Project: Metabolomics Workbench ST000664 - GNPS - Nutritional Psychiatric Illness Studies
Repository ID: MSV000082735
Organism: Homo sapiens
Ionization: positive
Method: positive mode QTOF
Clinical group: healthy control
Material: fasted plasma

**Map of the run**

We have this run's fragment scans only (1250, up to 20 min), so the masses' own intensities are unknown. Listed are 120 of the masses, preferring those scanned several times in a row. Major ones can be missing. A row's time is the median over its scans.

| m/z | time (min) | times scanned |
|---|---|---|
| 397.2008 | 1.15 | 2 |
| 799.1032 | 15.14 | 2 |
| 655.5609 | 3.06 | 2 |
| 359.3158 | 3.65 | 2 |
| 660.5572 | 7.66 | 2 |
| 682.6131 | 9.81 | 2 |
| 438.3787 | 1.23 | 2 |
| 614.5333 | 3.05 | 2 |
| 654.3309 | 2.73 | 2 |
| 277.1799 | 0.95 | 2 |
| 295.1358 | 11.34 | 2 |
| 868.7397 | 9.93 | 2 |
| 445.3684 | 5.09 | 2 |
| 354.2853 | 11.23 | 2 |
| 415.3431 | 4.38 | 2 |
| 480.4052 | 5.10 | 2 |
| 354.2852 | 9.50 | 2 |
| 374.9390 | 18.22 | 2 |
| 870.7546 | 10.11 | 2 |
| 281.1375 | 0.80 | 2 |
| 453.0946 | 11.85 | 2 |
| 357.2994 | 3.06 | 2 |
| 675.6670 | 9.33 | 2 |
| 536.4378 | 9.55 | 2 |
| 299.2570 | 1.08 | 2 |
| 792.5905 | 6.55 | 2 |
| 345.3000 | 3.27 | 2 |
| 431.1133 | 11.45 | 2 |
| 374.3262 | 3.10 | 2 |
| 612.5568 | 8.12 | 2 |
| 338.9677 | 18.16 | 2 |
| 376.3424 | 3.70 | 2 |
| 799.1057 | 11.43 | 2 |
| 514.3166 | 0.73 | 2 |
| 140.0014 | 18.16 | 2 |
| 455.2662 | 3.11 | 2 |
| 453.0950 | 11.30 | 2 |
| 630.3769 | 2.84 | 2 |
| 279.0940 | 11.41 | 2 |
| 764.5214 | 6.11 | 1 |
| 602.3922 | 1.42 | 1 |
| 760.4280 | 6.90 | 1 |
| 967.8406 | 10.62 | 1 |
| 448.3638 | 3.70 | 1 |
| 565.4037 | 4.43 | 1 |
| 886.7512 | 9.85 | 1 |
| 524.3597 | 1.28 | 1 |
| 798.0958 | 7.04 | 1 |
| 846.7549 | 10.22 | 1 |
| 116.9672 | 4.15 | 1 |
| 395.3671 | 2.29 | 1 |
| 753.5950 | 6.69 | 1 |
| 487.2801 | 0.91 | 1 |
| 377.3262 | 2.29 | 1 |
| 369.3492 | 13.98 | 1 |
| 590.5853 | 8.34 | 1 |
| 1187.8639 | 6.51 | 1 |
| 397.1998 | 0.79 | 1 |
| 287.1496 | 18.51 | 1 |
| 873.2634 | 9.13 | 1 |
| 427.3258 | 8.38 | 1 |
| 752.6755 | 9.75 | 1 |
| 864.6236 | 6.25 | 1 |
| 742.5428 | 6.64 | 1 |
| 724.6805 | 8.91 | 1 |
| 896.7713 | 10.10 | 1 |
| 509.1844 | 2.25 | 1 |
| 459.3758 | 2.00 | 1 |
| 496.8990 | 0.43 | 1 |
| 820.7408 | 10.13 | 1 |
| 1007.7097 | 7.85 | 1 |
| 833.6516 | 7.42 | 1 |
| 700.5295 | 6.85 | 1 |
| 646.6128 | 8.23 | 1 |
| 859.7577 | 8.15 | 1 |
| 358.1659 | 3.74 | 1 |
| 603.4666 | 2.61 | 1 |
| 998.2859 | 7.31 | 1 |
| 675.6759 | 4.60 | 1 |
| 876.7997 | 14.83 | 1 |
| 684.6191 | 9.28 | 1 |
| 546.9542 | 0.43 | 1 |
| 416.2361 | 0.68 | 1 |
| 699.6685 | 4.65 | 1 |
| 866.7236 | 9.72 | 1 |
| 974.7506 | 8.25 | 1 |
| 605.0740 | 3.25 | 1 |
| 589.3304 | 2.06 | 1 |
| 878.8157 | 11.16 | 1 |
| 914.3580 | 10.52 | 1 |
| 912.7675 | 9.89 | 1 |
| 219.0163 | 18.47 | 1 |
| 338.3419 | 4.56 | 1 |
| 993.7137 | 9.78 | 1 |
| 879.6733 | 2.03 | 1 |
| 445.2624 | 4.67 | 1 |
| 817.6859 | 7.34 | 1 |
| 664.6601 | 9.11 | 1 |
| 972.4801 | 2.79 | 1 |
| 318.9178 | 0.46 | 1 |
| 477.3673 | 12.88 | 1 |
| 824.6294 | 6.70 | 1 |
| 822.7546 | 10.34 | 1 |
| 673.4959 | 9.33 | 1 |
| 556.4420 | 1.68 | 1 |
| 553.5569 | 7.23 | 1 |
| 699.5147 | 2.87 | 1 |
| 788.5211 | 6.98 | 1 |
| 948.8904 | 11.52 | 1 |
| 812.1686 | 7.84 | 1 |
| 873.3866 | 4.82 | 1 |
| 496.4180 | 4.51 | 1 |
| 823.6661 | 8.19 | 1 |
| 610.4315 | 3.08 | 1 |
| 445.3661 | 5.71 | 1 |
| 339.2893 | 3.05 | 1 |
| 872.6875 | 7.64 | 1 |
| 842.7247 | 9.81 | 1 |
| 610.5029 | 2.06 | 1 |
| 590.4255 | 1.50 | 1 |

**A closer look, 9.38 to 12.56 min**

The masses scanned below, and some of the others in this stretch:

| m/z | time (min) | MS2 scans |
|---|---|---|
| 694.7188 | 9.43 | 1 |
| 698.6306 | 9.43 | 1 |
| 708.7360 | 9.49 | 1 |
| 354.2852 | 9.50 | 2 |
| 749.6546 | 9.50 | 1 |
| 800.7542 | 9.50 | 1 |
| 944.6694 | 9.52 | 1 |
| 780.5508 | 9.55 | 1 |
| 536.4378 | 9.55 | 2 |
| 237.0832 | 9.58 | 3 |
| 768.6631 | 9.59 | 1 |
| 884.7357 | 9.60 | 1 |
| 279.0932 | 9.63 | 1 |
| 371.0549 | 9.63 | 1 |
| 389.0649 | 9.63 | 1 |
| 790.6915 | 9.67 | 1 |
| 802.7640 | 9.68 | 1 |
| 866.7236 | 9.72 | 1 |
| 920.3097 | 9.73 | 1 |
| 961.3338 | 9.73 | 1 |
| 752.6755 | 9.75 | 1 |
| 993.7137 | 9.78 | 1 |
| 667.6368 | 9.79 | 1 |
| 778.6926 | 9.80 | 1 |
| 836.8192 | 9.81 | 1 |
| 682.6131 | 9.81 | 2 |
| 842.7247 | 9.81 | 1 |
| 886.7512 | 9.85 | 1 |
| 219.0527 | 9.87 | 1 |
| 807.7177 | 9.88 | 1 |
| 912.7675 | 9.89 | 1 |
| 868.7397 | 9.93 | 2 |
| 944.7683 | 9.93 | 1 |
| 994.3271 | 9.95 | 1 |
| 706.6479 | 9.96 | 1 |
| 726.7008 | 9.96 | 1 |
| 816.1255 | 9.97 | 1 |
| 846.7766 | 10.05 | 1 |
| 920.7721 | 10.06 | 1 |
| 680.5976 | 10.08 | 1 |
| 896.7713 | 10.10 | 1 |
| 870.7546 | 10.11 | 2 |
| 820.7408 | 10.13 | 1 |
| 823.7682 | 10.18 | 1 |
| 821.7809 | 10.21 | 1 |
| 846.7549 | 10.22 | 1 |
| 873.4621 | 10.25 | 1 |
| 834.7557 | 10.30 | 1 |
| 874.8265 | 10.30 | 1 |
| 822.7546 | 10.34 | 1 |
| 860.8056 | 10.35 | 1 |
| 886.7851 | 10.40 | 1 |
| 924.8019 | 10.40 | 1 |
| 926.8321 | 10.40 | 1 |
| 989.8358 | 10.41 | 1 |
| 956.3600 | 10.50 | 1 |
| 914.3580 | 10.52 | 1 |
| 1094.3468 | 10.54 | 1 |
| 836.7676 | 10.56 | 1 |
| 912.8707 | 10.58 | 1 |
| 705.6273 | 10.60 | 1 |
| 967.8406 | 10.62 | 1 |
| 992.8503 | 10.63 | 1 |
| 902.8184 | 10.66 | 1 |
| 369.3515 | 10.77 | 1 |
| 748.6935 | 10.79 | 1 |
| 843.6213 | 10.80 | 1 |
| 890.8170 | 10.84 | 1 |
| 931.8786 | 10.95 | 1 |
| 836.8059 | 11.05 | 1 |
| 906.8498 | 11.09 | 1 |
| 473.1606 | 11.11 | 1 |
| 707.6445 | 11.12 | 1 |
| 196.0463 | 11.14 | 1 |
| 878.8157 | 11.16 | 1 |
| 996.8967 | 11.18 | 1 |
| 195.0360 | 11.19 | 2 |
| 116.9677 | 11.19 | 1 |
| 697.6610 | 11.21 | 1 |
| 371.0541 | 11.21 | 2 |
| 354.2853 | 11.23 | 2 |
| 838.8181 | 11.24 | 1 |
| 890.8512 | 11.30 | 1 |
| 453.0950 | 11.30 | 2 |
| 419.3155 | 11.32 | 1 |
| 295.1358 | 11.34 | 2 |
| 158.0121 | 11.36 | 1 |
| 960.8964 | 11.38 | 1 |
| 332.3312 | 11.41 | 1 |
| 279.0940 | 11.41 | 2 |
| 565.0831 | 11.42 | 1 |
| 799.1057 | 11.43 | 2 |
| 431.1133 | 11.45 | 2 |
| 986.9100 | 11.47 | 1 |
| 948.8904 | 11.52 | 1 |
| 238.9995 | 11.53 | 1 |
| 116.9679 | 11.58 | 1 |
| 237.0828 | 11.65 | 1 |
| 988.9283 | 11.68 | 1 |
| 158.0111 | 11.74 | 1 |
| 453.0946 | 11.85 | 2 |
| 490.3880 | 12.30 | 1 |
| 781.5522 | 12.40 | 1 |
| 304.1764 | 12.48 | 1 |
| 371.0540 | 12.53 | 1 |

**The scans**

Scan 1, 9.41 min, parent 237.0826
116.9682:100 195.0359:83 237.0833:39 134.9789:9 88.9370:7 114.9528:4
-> Reads as inorganic or metal-containing ion. (p = 0.93)

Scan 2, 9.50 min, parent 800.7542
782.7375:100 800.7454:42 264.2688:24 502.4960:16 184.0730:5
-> Likely formula C52H97NO4 ([M+H]+, ion C52H98NO4+). (p = 0.88).
Peak assignments:
  264.2688: C18H34N+
  502.4960: C34H64NO+
  782.7375: C52H96NO3+ loss of H2O
  800.7454: precursor
Possible structures for C52H97NO4 [M+H]+ (probability):
  CCCCCC=CCC=CCCCCCCCC(=O)OCC(NC(=O)CCCCCCCCCCCCCCC)C(O)C=CCCCCCCCCCCCCC (in silico), p=0.17
  something else, p=0.83

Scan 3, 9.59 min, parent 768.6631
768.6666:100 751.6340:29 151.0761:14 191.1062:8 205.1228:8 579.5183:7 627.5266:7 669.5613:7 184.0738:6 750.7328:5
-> Losses from the precursor: NH3 to 751.6340.

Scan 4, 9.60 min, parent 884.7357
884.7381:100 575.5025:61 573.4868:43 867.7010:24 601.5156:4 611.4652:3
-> Best ion formula, uncertain: C55H98NO7+.
Peak assignments:
  573.4868: C37H65O4+
  575.5025: C37H67O4+
  601.5156: C39H69O4+
  611.4652: C39H63O5+
  884.7381: precursor

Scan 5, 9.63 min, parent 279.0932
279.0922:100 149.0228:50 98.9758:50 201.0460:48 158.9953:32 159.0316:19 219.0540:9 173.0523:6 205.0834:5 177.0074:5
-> Composition C18H16OP+; not identified further. Some main peaks are unassigned, so the spectrum may be mixed.

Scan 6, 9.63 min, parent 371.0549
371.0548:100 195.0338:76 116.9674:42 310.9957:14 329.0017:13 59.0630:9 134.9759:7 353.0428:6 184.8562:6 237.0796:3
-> Reads as metal adduct ion. (p = 0.78)

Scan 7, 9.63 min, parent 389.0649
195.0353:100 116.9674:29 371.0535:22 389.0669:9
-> The ion at 195.0353 would be the monomer if this is a proton-bound dimer. Losses from the precursor: H2O to 371.0535.

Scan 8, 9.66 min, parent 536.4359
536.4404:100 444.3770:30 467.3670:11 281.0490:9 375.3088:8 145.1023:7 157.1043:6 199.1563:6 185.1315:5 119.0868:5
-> Fragments with one fitting formula: 145.1023 C11H13+.

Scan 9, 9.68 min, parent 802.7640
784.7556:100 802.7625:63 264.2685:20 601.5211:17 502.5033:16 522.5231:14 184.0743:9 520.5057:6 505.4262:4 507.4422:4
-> Tentatively CCCCCCCCC=CCCCCCCCC(=O)OCC(NC(=O)CCCCCCCCCCCCCCC)C(O)C=CCCCCCCCCCCCCC or a related isomer (C52H99NO4, [M+H]+). (p = 0.51).
Peak assignments:
  264.2685: C18H34N+
  505.4262: C32H57O4+
  507.4422: C32H59O4+
  522.5231: C34H68NO2+
  784.7556: C52H98NO3+ loss of H2O
  802.7625: precursor

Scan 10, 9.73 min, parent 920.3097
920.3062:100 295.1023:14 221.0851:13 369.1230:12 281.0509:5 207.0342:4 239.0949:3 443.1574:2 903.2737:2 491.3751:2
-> Reads as siloxane background ion. (p = 0.95)

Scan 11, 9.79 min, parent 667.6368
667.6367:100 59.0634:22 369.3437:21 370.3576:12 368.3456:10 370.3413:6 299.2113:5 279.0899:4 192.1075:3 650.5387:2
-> Best ion formula, uncertain: C41H83N2O4+. This ion alone may not settle the call.

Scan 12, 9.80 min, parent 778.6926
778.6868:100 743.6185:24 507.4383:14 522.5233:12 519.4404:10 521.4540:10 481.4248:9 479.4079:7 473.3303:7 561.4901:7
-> Composition C48H92NO6+; not identified further. (p = 1.00).
Peak assignments:
  479.4079: C30H55O4+
  481.4248: C30H57O4+
  507.4383: C32H59O4+
  519.4404: C33H59O4+
  521.4540: C33H61O4+
  522.5233: C34H68NO2+
  561.4901: C36H65O4+
  778.6868: precursor

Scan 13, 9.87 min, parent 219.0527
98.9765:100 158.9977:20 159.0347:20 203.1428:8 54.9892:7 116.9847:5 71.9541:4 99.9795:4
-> Reads as metal adduct ion. (p = 0.60)

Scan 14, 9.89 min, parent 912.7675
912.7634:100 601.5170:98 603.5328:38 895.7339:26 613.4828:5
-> Best ion formula, uncertain: C57H102NO7+.
Peak assignments:
  601.5170: C39H69O4+
  603.5328: C39H71O4+
  613.4828: C39H65O5+
  895.7339: C57H99O7+ loss of NH3
  912.7634: precursor

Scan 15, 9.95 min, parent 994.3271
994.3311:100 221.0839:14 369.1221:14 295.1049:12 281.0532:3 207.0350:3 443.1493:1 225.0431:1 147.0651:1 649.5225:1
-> Reads as siloxane background ion. (p = 0.95)

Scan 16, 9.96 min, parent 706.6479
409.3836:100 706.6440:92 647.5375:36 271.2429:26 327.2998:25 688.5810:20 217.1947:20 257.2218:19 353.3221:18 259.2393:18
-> Unknown.

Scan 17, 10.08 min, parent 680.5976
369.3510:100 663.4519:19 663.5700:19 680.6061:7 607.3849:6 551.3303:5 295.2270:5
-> Likely formula C45H74O3 ([M+NH4]+, ion C45H78NO3+). (p = 1.00).
Peak assignments:
  295.2270: C18H31O3+
  369.3510: C27H45+
  663.5700: C45H75O3+ loss of NH3
  680.6061: precursor

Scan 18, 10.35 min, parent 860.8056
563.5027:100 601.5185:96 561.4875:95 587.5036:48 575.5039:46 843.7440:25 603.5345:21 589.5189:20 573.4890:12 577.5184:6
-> Best ion formula, uncertain: C55H106NO5+.
Peak assignments:
  561.4875: C36H65O4+
  563.5027: C36H67O4+
  575.5039: C37H67O4+
  577.5184: C37H69O4+
  589.5189: C38H69O4+
  603.5345: C39H71O4+

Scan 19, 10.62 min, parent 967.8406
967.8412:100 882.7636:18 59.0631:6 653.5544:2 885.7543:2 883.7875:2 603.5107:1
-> Best ion formula, uncertain: C61H111N2O6+. This ion alone may not settle the call. (p = 0.79).
Peak assignments:
  603.5107: C37H67N2O4+
  653.5544: C43H73O4+
  967.8412: precursor

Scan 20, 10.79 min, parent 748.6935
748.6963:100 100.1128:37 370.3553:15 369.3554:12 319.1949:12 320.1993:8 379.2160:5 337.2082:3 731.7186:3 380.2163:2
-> Best ion formula, uncertain: C51H90NO2+.

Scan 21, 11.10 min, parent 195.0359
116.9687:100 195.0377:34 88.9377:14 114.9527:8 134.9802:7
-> Reads as inorganic or metal-containing ion. (p = 0.80)

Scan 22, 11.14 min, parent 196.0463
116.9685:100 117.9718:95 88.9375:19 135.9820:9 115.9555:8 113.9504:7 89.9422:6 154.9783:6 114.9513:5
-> Reads as inorganic or metal-containing ion. (p = 0.80)

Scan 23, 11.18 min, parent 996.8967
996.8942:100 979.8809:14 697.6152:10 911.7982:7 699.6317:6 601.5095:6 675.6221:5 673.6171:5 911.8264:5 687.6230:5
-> Composition C64H118NO6+; not identified further. (p = 0.92).
Peak assignments:
  601.5095: C38H67NO4+•
  673.6171: C44H81O4+
  697.6152: C46H81O4+
  699.6317: C46H83O4+
  911.7982: C58H105NO6+•
  911.8264: C63H107O3+
  996.8942: precursor

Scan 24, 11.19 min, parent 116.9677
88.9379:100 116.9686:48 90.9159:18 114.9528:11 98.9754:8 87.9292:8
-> Reads as inorganic or metal-containing ion. (p = 0.80)

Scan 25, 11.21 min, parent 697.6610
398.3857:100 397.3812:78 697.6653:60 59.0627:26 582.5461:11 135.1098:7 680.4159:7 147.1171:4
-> Candidate ion formulas, none certain: C46H85N2O2+, score 0.73.

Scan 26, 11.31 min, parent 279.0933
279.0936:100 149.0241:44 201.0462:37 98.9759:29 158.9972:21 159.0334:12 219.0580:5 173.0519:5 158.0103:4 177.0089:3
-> Composition C18H16OP+; not identified further.

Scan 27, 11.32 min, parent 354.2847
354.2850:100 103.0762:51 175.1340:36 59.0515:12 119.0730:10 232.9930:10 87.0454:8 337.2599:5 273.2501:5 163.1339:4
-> Losses from the precursor: NH3 to 337.2599. Fragments with one fitting formula: 163.1339 C8H19O3+, 103.0762 C5H11O2+.

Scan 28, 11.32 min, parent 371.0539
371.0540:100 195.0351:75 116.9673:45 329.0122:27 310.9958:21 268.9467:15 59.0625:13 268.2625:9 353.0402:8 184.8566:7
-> Reads as metal adduct ion. This scan alone may not settle the call. (p = 0.75)

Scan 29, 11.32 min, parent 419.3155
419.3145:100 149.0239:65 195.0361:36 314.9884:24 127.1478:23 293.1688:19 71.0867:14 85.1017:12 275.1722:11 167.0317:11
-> [M+H]+ of C26H42O4; probably Diisononyl phthalate, CC(C)CCCCCCOC(=O)c1ccccc1C(=O)OCCCCCCC(C)C or a near isomer.

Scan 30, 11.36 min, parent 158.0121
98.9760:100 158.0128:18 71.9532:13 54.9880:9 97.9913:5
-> Reads as inorganic or metal-containing ion. (p = 0.80)

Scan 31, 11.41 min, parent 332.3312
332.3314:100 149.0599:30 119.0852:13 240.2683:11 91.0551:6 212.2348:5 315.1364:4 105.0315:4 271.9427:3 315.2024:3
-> Best ion formula, uncertain: C23H42N+.

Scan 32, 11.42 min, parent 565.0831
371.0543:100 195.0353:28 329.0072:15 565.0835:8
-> Candidate ion formulas, none certain: C27H22N2O8PS+, score 0.13.

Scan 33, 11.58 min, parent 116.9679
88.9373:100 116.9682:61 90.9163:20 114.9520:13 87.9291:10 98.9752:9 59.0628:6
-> Reads as inorganic or metal-containing ion. (p = 0.80)

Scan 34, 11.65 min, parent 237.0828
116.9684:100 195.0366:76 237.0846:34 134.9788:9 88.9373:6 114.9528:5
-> Reads as inorganic or metal-containing ion. (p = 0.93)

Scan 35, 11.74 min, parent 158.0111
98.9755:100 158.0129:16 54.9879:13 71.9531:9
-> Reads as inorganic or metal-containing ion. (p = 0.80)

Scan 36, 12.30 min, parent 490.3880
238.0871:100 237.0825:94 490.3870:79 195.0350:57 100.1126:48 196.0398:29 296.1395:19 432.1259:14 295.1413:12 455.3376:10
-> Fragments with one fitting formula: 100.1126 C6H14N+.

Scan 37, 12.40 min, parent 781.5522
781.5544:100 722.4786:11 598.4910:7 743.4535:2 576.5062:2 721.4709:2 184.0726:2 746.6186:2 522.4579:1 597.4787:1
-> Losses from the precursor: C3H9N to 722.4786.

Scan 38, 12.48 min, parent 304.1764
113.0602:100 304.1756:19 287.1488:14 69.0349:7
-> [M+NH4]+ of C14H22O6, probably C=C(C)C(=O)OCCOCCOCCOC(=O)C(=C)C. (p = 0.79).
Peak assignments:
  113.0602: C6H9O2+
  287.1488: C14H23O6+ loss of NH3
  304.1756: precursor
Possible structures for C14H22O6 [M+NH4]+ (probability):
  C=C(C)C(=O)OCCOCCOCCOC(=O)C(=C)C, p=0.79
  something else, p=0.21

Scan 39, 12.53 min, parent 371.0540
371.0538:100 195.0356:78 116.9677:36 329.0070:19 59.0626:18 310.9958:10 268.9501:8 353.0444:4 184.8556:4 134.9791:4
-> Reads as metal adduct ion. (p = 0.78)

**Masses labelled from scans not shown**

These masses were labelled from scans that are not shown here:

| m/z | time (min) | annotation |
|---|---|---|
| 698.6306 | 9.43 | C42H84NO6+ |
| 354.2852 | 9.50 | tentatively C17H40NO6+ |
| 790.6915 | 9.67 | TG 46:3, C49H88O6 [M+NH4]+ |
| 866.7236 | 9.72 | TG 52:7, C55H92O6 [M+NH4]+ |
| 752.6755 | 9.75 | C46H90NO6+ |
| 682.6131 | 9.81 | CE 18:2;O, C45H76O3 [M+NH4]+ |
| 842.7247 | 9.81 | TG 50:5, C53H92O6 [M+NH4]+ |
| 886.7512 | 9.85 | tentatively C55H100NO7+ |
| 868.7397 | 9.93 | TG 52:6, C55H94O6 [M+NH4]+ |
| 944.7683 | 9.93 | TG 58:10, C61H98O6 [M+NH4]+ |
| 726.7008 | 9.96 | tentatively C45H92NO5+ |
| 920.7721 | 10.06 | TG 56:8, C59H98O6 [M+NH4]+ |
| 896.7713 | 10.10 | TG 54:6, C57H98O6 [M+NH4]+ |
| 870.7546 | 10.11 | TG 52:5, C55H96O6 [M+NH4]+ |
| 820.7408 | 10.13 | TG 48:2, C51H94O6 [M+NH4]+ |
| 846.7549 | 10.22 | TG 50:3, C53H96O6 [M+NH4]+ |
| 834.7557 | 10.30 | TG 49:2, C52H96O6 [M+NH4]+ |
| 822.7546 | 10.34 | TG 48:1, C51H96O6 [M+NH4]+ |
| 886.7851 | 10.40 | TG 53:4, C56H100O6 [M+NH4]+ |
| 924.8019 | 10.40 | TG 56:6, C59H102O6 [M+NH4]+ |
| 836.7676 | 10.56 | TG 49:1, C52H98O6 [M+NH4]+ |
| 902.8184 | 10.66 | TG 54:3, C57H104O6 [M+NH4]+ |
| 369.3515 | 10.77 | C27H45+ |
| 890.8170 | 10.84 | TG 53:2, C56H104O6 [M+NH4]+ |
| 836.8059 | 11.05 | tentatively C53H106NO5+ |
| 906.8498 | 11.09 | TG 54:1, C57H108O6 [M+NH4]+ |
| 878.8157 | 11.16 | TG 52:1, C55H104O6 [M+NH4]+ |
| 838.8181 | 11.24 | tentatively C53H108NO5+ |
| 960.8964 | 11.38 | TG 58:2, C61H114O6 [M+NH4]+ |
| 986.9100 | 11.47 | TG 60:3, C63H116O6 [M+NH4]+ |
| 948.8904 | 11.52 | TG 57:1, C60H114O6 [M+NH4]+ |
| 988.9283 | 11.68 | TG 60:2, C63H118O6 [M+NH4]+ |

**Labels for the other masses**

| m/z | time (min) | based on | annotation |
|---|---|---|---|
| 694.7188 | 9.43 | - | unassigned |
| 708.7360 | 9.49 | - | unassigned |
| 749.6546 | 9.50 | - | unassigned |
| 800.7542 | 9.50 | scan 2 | probably C52H97NO4 [M+H]+ |
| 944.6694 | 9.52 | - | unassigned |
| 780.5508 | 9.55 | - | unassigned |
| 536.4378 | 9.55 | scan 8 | unassigned |
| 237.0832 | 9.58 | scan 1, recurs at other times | probably an inorganic or metal-containing ion (perhaps background, or a peak's tail) |
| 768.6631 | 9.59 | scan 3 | unassigned |
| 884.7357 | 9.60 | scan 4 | tentatively C55H98NO7+ |
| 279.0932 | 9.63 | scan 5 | probably C18H16OP+ (the spectrum may be mixed) |
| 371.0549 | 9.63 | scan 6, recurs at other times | probably a metal adduct ion (perhaps background, or a peak's tail) |
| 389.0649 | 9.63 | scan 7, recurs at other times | unassigned (perhaps background, or a peak's tail) |
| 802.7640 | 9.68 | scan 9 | tentatively CCCCCCCCC=CCCCCCCCC(=O)OCC(NC(=O)CCCCCCCCCCCCCCC)C(O)C=CCCCCCCCCCCCCC or an isomer, C52H99NO4 [M+H]+ |
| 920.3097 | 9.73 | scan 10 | probably a siloxane background ion |
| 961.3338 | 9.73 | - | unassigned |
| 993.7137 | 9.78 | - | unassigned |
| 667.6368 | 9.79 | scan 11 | tentatively C41H83N2O4+ |
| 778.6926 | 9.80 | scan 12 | C48H92NO6+ |
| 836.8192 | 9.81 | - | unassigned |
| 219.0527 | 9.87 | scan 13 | probably a metal adduct ion |
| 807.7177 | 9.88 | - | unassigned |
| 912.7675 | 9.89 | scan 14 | tentatively C57H102NO7+ |
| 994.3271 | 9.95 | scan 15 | probably a siloxane background ion |
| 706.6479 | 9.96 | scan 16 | unassigned |
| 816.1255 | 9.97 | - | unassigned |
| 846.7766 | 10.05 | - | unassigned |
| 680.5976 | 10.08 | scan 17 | probably C45H74O3 [M+NH4]+ |
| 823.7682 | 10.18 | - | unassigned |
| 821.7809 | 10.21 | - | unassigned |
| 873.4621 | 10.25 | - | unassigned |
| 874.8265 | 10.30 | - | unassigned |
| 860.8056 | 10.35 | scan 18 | tentatively C55H106NO5+ |
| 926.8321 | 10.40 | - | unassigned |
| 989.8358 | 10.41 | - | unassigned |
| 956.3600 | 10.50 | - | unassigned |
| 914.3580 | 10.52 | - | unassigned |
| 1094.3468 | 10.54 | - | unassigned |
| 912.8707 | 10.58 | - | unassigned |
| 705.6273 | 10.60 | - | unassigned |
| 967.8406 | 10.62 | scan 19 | tentatively C61H111N2O6+ |
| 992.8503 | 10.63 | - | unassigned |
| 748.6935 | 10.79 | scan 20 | tentatively C51H90NO2+ |
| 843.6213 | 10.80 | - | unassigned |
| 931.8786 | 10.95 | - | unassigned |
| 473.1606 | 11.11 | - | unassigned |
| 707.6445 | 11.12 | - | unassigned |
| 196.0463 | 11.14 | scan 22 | probably an inorganic or metal-containing ion |
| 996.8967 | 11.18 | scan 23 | C64H118NO6+ |
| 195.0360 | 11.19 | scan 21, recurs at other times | probably an inorganic or metal-containing ion (perhaps background, or a peak's tail) |
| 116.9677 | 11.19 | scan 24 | probably an inorganic or metal-containing ion |
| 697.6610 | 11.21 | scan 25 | unassigned |
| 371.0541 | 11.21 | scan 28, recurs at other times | probably a metal adduct ion (perhaps background, or a peak's tail) |
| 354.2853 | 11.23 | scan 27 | unassigned |
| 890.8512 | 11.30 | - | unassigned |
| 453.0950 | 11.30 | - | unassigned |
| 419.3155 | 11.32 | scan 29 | likely Diisononyl phthalate or an isomer, C26H42O4 [M+H]+, usually a lab contaminant |
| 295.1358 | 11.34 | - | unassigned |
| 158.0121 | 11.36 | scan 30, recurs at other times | probably an inorganic or metal-containing ion (perhaps background, or a peak's tail) |
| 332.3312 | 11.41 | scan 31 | tentatively C23H42N+ |
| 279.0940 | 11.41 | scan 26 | probably C18H16OP+ |
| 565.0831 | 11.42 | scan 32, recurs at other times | unassigned (perhaps background, or a peak's tail) |
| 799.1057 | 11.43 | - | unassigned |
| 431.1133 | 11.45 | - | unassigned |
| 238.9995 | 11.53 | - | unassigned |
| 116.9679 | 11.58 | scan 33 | probably an inorganic or metal-containing ion |
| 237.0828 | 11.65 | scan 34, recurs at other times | probably an inorganic or metal-containing ion (perhaps background, or a peak's tail) |
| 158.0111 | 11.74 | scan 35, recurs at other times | probably an inorganic or metal-containing ion (perhaps background, or a peak's tail) |
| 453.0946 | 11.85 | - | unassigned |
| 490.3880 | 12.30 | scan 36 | unassigned |
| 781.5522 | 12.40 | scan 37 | unassigned |
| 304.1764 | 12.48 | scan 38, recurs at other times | likely C=C(C)C(=O)OCCOCCOCCOC(=O)C(=C)C, C14H22O6 [M+NH4]+, usually a lab contaminant (perhaps background, or a peak's tail) |
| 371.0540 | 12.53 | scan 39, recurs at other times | probably a metal adduct ion (perhaps background, or a peak's tail) |